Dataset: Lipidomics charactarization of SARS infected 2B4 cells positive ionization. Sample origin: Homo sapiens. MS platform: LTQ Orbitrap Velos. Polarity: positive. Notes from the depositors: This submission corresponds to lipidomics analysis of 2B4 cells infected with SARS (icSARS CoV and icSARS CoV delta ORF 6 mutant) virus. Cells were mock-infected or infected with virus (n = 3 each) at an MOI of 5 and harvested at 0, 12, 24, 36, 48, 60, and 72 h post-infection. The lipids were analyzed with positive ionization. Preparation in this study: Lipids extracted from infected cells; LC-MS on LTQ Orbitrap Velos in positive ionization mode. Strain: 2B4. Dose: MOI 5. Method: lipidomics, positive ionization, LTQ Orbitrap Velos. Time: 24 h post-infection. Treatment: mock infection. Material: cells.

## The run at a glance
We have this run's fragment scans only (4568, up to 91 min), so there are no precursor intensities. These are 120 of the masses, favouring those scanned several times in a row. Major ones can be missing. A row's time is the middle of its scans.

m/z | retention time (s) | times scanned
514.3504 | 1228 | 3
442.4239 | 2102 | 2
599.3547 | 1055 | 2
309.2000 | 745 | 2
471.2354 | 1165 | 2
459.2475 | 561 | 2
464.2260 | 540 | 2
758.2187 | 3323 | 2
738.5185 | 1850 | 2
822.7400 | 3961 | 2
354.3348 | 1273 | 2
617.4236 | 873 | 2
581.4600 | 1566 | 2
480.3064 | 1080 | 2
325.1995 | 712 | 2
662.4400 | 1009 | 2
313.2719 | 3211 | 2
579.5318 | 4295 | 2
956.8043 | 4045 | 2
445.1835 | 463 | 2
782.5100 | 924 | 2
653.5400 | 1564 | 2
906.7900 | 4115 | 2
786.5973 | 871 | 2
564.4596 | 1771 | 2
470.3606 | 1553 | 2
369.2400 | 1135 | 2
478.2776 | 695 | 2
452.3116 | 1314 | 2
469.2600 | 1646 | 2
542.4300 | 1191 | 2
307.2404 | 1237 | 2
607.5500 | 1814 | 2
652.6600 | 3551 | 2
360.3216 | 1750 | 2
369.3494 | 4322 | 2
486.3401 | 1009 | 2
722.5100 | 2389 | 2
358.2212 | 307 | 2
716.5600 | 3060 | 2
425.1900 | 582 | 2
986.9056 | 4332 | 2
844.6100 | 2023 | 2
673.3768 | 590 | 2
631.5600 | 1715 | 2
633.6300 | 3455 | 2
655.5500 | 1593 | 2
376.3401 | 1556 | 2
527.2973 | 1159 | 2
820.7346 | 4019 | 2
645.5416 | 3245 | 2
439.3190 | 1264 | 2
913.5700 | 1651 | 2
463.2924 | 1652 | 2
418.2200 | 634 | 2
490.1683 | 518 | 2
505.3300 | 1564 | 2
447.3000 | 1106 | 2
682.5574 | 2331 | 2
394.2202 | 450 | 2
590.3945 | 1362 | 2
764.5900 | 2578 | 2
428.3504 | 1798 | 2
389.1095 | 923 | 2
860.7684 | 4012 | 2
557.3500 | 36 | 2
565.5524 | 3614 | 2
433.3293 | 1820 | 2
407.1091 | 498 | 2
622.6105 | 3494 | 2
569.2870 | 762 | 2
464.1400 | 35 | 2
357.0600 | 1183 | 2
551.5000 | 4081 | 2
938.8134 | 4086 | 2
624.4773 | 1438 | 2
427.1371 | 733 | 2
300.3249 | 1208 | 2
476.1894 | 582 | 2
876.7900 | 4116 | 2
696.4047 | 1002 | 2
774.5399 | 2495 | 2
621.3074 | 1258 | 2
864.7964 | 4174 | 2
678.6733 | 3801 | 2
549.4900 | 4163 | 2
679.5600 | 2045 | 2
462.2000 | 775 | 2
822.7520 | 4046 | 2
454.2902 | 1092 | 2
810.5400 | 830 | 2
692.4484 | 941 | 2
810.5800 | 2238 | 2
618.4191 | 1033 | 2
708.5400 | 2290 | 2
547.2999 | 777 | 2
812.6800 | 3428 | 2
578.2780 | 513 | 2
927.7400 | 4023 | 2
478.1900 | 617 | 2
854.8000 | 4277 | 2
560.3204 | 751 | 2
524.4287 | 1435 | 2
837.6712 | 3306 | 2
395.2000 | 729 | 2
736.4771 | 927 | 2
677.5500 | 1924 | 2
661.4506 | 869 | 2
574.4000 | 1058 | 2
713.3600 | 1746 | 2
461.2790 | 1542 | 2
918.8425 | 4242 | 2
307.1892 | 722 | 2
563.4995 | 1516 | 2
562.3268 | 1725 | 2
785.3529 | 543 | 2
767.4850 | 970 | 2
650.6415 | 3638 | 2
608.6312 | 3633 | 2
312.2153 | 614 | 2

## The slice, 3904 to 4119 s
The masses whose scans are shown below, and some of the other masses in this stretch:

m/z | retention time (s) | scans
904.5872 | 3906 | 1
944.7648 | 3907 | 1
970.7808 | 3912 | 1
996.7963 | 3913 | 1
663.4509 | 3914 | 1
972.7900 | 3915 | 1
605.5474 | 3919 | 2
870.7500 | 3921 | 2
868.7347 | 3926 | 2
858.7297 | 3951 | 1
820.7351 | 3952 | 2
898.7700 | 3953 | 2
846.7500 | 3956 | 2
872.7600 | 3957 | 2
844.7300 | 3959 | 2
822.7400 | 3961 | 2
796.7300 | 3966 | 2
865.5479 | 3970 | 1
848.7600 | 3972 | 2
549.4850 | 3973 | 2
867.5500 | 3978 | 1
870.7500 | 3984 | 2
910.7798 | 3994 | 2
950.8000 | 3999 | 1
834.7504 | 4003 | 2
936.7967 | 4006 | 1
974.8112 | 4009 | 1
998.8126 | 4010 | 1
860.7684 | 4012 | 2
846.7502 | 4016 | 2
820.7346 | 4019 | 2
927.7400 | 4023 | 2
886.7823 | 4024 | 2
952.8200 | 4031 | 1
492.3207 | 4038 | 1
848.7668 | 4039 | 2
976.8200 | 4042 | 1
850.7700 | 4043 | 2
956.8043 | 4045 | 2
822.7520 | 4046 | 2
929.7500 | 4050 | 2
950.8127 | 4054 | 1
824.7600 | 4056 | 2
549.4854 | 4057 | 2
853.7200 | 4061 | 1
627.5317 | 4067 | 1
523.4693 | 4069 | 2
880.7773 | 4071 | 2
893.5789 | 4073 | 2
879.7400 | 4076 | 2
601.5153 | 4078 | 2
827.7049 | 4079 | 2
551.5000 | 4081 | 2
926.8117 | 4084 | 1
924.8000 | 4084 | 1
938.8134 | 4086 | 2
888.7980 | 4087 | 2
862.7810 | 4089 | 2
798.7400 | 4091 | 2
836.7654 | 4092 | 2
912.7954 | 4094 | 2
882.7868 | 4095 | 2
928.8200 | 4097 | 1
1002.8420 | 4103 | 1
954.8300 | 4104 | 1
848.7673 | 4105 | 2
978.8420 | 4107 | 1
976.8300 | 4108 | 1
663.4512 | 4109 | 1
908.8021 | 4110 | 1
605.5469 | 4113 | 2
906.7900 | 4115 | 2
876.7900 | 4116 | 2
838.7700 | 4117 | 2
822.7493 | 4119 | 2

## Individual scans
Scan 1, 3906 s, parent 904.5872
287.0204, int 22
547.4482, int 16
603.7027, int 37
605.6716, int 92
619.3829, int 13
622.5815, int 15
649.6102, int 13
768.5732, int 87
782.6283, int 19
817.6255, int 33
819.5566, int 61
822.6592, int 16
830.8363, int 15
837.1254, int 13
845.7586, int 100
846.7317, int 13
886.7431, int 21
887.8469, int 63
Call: Best ion formula, uncertain: C47H87NO13P+.

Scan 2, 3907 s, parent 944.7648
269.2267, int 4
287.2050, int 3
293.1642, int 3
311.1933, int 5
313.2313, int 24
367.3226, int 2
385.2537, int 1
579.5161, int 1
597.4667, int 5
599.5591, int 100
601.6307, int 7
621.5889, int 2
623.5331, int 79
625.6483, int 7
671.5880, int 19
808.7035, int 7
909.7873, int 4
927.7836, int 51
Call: Ion C61H102NO6+, likely [M+NH4]+ of C61H98O6; structure open.

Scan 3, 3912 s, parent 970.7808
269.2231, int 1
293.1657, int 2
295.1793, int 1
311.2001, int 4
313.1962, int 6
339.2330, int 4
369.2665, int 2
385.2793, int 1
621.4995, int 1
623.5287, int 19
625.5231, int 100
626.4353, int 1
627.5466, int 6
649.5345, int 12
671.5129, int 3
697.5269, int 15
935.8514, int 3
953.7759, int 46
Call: Best ion formula, uncertain: C63H104NO6+. A better scan would help confirm this.
Fragment ions: 627.5466 = C45H71O+; 649.5345 = C47H69O+; 697.5269 = C43H71NO6+•; 953.7759 = C63H103NO5+•

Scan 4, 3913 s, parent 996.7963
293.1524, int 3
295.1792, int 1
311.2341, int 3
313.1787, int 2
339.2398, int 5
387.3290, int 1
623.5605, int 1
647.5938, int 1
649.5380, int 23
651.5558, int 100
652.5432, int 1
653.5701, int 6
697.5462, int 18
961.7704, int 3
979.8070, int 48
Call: Best ion formula, uncertain: C65H106NO6+.
Fragment ions: 649.5380 = C40H73O6+; 653.5701 = C40H77O6+

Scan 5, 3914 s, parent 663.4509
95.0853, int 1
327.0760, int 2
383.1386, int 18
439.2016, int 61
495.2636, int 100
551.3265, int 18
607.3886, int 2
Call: [M+H]+ of C42H63O4P; probably Tris(2,4-di-tert-butylphenyl)phosphate, CC(C)(C)c1ccc(OP(=O)(Oc2ccc(C(C)(C)C)cc2C(C)(C)C)Oc2ccc(C(C)(C)C)cc2C(C)(C)C)c(C(C)(C)C)c1 or a near isomer. Class: Organic phosphoric acids and derivatives.
Chance of each structure for C42H63O4P [M+H]+: Tris(2,4-di-tert-butylphenyl)phosphate, CC(C)(C)c1ccc(OP(=O)(Oc2ccc(C(C)(C)C)cc2C(C)(C)C)Oc2ccc(C(C)(C)C)cc2C(C)(C)C)c(C(C)(C)C)c1 (0.43); tris(3,5-ditert-butylphenyl) phosphate, CC(C)(C)c1cc(OP(=O)(Oc2cc(C(C)(C)C)cc(C(C)(C)C)c2)Oc2cc(C(C)(C)C)cc(C(C)(C)C)c2)cc(C(C)(C)C)c1 (0.03); something else (0.54)
Fragment ions: 383.1386 = C22H24O4P+; 439.2016 = C26H32O4P+; 495.2636 = C30H40O4P+; 551.3265 = C34H48O4P+

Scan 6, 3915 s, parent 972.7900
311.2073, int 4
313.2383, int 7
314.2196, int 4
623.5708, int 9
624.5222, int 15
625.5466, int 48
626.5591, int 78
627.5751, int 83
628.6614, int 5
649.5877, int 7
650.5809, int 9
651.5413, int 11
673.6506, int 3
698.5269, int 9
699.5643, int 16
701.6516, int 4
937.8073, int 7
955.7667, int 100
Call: Best ion formula, uncertain: C63H104NO6+. What was isolated is the M+2 isotope of that ion.

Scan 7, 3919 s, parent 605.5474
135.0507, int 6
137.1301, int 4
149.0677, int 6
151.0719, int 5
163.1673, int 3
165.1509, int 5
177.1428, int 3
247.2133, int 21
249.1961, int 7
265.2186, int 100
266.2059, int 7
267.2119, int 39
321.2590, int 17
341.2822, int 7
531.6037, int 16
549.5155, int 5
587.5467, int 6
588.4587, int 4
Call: The ion is C39H73O4+. A better scan would help confirm this.

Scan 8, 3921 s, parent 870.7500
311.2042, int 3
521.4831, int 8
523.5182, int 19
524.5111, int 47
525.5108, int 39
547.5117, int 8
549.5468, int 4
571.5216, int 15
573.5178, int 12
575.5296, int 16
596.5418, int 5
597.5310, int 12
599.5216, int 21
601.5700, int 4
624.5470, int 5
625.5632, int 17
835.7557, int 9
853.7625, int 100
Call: Best ion formula, uncertain: C55H100NO6+.

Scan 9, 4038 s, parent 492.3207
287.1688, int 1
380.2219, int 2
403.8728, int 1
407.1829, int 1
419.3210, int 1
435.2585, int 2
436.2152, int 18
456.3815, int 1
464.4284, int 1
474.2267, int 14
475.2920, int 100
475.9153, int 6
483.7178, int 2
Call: Candidate ion formulas, none certain: C30H42N3O3+, score 0.39. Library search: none.

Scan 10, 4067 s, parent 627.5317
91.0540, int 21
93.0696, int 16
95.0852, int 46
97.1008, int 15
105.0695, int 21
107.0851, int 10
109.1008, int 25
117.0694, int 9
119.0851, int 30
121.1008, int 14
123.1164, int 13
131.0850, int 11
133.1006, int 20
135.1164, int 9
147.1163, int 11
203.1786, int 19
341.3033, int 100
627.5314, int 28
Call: Ion C41H71O4+, likely [M+H-H2O]+ of C41H72O5; structure open. Class: Glycerolipids.
Fragment ions: 91.0540 = C7H7+; 93.0696 = C7H9+; 95.0852 = C7H11+; 97.1008 = C7H13+; 105.0695 = C8H9+; 107.0851 = C8H11+; 109.1008 = C8H13+; 117.0694 = C9H9+; 119.0851 = C9H11+; 121.1008 = C9H13+; 123.1164 = C9H15+; 131.0850 = C10H11+; 133.1006 = C10H13+; 135.1164 = C10H15+; 147.1163 = C11H15+; 203.1786 = C15H23+; 341.3033 = C21H41O3+; 627.5314 = C41H71O4+ (precursor)

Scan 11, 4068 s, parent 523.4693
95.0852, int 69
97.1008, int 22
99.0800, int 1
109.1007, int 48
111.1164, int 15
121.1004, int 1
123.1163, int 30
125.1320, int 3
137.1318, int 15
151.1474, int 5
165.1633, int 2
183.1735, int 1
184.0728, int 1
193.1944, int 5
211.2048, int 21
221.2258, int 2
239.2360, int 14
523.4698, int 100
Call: The ion is C33H63O4+. Class: Glycerolipids.
Fragment ions: 95.0852 = C7H11+; 97.1008 = C7H13+; 109.1007 = C8H13+; 111.1164 = C8H15+; 123.1163 = C9H15+; 125.1320 = C9H17+; 137.1318 = C10H17+; 151.1474 = C11H19+; 193.1944 = C14H25+; 211.2048 = C14H27O+; 239.2360 = C16H31O+; 523.4698 = C33H63O4+ (precursor)

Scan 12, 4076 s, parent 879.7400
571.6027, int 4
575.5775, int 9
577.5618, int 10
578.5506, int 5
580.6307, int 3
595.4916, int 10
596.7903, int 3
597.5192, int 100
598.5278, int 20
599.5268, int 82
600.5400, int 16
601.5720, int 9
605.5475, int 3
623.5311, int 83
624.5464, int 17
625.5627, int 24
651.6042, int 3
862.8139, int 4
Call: The ion is C55H100NaO6+. A better scan would help confirm this.

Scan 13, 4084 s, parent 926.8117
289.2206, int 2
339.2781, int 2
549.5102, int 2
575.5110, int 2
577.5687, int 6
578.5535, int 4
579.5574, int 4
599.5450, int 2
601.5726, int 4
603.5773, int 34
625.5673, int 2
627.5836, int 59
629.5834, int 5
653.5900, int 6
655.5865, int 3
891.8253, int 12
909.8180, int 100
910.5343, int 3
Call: Best ion formula, uncertain: C59H108NO6+. A better scan would help confirm this.

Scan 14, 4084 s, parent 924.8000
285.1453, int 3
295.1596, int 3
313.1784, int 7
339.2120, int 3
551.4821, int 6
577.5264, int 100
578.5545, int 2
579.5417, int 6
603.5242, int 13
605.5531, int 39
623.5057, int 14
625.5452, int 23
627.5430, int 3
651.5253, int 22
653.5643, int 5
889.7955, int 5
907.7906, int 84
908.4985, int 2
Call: Best ion formula, uncertain: C59H106NO6+.

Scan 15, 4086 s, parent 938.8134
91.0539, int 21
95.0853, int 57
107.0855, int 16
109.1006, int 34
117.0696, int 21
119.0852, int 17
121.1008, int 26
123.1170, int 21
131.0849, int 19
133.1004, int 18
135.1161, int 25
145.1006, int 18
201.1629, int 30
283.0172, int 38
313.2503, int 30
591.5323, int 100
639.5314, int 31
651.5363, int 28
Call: Lipid: TG 57:6 (C60H104O6, [M+NH4]+). Only the total of carbons and double bonds is known.
Fragment ions: 91.0539 = C7H7+; 95.0853 = C7H11+; 107.0855 = C8H11+; 109.1006 = C8H13+; 117.0696 = C9H9+; 119.0852 = C9H11+; 121.1008 = C9H13+; 123.1170 = C9H15+; 131.0849 = C10H11+; 133.1004 = C10H13+; 135.1161 = C10H15+; 145.1006 = C11H13+; 201.1629 = C15H21+; 313.2503 = C22H33O+; 591.5323 = C38H71O4+; 639.5314 = C42H71O4+

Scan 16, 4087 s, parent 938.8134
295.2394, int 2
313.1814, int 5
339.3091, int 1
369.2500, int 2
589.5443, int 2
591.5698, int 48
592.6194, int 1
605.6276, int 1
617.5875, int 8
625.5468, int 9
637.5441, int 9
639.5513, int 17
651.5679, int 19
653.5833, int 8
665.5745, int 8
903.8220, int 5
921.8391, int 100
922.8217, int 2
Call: The ion is C60H108NO6+. A better scan would help confirm this. Some main peaks are unassigned, so the spectrum may be mixed.

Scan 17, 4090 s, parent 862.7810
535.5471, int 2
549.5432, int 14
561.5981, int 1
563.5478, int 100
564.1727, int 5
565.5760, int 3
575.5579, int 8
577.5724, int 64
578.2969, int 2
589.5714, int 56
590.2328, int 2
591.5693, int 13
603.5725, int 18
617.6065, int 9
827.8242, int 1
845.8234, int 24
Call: The ion is C54H104NO6+. A better scan would help confirm this.

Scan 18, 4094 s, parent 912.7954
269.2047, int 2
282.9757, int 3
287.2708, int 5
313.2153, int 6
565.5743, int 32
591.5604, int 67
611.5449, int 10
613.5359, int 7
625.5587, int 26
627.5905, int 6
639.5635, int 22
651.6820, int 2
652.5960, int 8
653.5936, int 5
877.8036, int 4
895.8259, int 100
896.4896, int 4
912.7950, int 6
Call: Best ion formula, uncertain: C58H106NO6+. A better scan would help confirm this.

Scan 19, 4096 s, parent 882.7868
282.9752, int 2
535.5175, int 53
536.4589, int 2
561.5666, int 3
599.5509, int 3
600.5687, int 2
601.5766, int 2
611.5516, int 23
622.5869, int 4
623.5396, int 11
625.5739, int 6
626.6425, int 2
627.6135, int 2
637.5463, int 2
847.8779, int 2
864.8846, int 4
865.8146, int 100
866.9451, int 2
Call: Best ion formula, uncertain: C57H104NO5+. A better scan would help confirm this. Some main peaks are unassigned, so the spectrum may be mixed.

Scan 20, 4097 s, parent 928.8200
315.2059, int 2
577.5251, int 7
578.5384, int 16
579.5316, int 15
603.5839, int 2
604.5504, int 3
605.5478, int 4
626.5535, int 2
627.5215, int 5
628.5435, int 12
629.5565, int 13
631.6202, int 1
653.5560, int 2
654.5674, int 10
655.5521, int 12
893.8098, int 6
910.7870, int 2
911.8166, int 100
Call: Best ion formula, uncertain: C59H108NO6+. What was isolated is the M+2 isotope of that ion.

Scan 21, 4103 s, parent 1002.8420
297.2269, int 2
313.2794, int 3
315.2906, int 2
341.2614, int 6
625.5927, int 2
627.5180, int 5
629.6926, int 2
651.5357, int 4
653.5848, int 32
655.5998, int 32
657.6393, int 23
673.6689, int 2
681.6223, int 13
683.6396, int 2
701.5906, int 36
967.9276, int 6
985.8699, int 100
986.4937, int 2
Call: Best ion formula, uncertain: C65H112NO6+. Class: Glycerolipids.
Fragment ions: 653.5848 = C44H77O3+; 655.5998 = C44H79O3+; 701.5906 = C44H79NO5+•

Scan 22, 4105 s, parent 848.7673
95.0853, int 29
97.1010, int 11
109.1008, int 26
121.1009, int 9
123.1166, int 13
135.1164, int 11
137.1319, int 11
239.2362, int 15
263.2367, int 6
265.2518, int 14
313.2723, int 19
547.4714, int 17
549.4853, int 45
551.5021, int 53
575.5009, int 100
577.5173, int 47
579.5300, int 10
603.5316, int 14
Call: triacylglycerol; TG 50:2; C53H98O6; [M+NH4]+. Sum composition; the individual chains are not resolved.
Fragment ions: 95.0853 = C7H11+; 97.1010 = C7H13+; 109.1008 = C8H13+; 121.1009 = C9H13+; 123.1166 = C9H15+; 135.1164 = C10H15+; 137.1319 = C10H17+; 239.2362 = C16H31O+; 263.2367 = C18H31O+; 265.2518 = C18H33O+; 313.2723 = C19H37O3+; 547.4714 = C35H63O4+; 549.4853 = C35H65O4+; 551.5021 = C35H67O4+; 575.5009 = C37H67O4+; 577.5173 = C37H69O4+; 579.5300 = C37H71O4+; 603.5316 = C39H71O4+

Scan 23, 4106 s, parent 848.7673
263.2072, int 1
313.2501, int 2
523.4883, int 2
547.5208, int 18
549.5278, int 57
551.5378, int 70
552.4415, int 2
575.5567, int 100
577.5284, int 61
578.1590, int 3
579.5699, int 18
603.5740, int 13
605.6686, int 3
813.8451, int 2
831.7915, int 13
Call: Best ion formula, uncertain: C53H102NO6+. A better scan would help confirm this.

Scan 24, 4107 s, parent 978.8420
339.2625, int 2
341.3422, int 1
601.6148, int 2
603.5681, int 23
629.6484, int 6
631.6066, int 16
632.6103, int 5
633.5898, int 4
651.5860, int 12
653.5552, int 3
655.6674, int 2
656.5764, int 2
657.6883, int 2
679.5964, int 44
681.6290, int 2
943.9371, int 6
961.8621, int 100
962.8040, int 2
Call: Best ion formula, uncertain: C63H112NO6+. A better scan would help confirm this. Some main peaks are unassigned, so the spectrum may be mixed.

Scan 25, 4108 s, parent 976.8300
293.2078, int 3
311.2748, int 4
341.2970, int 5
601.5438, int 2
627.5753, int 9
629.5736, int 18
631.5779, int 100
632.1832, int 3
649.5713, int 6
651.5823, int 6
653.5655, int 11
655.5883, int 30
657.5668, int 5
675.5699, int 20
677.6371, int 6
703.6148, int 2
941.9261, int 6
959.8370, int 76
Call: Best ion formula, uncertain: C63H110NO6+. Class: Glycerolipids.
Fragment ions: 629.5736 = C41H75NO3+•; 631.5779 = C45H75O+; 649.5713 = C41H77O5+; 655.5883 = C43H77NO3+•; 675.5699 = C46H75O3+

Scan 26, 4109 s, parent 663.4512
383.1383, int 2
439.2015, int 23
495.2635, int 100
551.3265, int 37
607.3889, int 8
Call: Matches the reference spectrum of Tris(2,4-di-tert-butylphenyl)phosphate. Formula C42H63O4P, ion [M+H]+, structure CC(C)(C)c1ccc(OP(=O)(Oc2ccc(C(C)(C)C)cc2C(C)(C)C)Oc2ccc(C(C)(C)C)cc2C(C)(C)C)c(C(C)(C)C)c1. Stereochemistry is not determined. (Organic phosphoric acids and derivatives).
Fragment ions: 383.1383 = C22H24O4P+; 439.2015 = C26H32O4P+; 495.2635 = C30H40O4P+; 551.3265 = C34H48O4P+; 607.3889 = C38H56O4P+

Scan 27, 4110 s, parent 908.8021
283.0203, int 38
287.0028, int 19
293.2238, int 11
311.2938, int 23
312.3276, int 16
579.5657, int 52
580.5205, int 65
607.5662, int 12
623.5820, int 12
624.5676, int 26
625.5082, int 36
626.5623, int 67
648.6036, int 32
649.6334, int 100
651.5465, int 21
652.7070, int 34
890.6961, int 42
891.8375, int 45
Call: Best ion formula, uncertain: C59H106NO5+.
Fragment ions: 311.2938 = C20H39O2+; 580.5205 = C40H68O2+•; 624.5676 = C42H74NO2+; 626.5623 = C42H74O3+•; 648.6036 = C45H78NO+

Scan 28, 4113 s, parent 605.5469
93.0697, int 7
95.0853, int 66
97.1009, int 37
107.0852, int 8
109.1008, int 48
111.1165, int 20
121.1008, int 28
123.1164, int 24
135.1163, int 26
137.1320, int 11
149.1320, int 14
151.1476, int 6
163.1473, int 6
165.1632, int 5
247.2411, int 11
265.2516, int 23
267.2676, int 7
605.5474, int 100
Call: Ion C39H73O4+, likely [M+H-H2O]+ of C39H74O5; structure open. Class: Glycerolipids.
Fragment ions: 93.0697 = C7H9+; 95.0853 = C7H11+; 97.1009 = C7H13+; 107.0852 = C8H11+; 109.1008 = C8H13+; 111.1165 = C8H15+; 121.1008 = C9H13+; 123.1164 = C9H15+; 135.1163 = C10H15+; 137.1320 = C10H17+; 149.1320 = C11H17+; 151.1476 = C11H19+; 163.1473 = C12H19+; 165.1632 = C12H21+; 247.2411 = C18H31+; 265.2516 = C18H33O+; 267.2676 = C18H35O+; 605.5474 = C39H73O4+ (precursor)

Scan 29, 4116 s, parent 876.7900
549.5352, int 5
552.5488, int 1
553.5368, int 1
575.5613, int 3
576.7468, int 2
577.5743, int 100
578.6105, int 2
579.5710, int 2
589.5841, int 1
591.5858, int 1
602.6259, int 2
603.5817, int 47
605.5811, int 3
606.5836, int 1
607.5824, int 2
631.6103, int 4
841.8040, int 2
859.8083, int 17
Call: Best ion formula, uncertain: C55H104NO6+. What was isolated is the M+2 isotope of that ion.

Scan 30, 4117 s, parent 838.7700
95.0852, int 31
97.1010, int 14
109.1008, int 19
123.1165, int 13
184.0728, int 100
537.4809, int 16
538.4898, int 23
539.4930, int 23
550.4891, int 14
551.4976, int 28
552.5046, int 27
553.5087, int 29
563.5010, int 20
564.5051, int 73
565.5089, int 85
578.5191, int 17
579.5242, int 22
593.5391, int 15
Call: Small ions: 123.1165 C9H15+, 109.1008 C8H13+, 97.1010 C7H13+, 95.0852 C7H11+. No confident formula. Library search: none.

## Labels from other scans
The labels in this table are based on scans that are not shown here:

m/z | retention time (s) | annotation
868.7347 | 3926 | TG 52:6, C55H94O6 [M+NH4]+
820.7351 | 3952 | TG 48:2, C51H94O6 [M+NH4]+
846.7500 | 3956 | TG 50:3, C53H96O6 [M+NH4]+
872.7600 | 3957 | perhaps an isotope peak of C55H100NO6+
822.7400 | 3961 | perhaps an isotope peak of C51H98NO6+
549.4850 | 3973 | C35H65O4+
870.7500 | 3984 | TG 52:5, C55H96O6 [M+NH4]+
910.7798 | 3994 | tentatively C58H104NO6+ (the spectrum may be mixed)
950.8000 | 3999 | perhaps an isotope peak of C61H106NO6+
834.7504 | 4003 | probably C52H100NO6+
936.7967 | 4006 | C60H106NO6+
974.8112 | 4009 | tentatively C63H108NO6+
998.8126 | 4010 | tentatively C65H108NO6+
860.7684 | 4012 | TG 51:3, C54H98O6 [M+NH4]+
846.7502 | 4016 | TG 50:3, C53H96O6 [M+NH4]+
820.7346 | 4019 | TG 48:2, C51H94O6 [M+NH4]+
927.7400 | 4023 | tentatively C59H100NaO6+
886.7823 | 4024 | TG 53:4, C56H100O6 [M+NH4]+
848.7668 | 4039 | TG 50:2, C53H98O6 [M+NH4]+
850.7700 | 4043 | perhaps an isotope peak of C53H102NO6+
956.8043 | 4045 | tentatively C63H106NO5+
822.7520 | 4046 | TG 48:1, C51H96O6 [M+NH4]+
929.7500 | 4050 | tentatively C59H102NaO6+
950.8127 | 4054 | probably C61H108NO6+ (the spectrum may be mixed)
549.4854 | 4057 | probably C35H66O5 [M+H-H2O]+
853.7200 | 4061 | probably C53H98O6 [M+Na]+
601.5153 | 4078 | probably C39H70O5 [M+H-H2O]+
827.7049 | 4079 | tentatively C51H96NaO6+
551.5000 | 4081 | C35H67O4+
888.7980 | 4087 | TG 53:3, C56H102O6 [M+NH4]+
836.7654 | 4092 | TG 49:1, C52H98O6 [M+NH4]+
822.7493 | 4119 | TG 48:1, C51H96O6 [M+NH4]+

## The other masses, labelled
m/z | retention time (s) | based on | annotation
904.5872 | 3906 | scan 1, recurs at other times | tentatively C47H87NO13P+ (perhaps background, or a peak's tail)
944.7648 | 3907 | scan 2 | probably C61H98O6 [M+NH4]+
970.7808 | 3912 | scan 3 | tentatively C63H104NO6+
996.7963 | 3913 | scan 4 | tentatively C65H106NO6+
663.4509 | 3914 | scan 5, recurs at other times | likely Tris(2,4-di-tert-butylphenyl)phosphate or an isomer, C42H63O4P [M+H]+, usually a lab contaminant (perhaps background, or a peak's tail)
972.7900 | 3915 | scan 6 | perhaps an isotope peak of C63H104NO6+
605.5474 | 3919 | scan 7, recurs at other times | probably C39H73O4+ (perhaps background, or a peak's tail)
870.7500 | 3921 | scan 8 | tentatively C55H100NO6+
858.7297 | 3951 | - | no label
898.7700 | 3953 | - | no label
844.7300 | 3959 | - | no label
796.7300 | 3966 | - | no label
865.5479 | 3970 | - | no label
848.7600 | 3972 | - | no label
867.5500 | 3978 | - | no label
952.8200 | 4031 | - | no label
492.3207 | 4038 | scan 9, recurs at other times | no label (perhaps background, or a peak's tail)
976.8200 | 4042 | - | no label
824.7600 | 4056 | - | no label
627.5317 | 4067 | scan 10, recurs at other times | probably C41H72O5 [M+H-H2O]+ (perhaps background, or a peak's tail)
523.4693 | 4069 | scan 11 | C33H63O4+
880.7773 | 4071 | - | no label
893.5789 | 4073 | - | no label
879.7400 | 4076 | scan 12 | probably C55H100NaO6+
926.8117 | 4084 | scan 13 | tentatively C59H108NO6+
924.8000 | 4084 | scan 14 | tentatively C59H106NO6+
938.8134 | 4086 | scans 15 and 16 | TG 57:6, C60H104O6 [M+NH4]+
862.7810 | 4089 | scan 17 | probably C54H104NO6+
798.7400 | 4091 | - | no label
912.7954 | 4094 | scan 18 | tentatively C58H106NO6+
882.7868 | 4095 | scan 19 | tentatively C57H104NO5+ (the spectrum may be mixed)
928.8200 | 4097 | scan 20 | perhaps an isotope peak of C59H108NO6+
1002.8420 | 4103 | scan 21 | tentatively C65H112NO6+
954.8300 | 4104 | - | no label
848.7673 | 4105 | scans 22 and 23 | TG 50:2, C53H98O6 [M+NH4]+
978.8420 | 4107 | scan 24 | tentatively C63H112NO6+ (the spectrum may be mixed)
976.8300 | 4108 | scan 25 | tentatively C63H110NO6+
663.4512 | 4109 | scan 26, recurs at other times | putatively Tris(2,4-di-tert-butylphenyl)phosphate, C42H63O4P [M+H]+, usually a lab contaminant (perhaps background, or a peak's tail)
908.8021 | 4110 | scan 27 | tentatively C59H106NO5+
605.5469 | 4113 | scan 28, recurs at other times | probably C39H74O5 [M+H-H2O]+ (perhaps background, or a peak's tail)
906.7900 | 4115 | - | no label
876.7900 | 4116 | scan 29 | perhaps an isotope peak of C55H104NO6+
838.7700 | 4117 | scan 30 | no label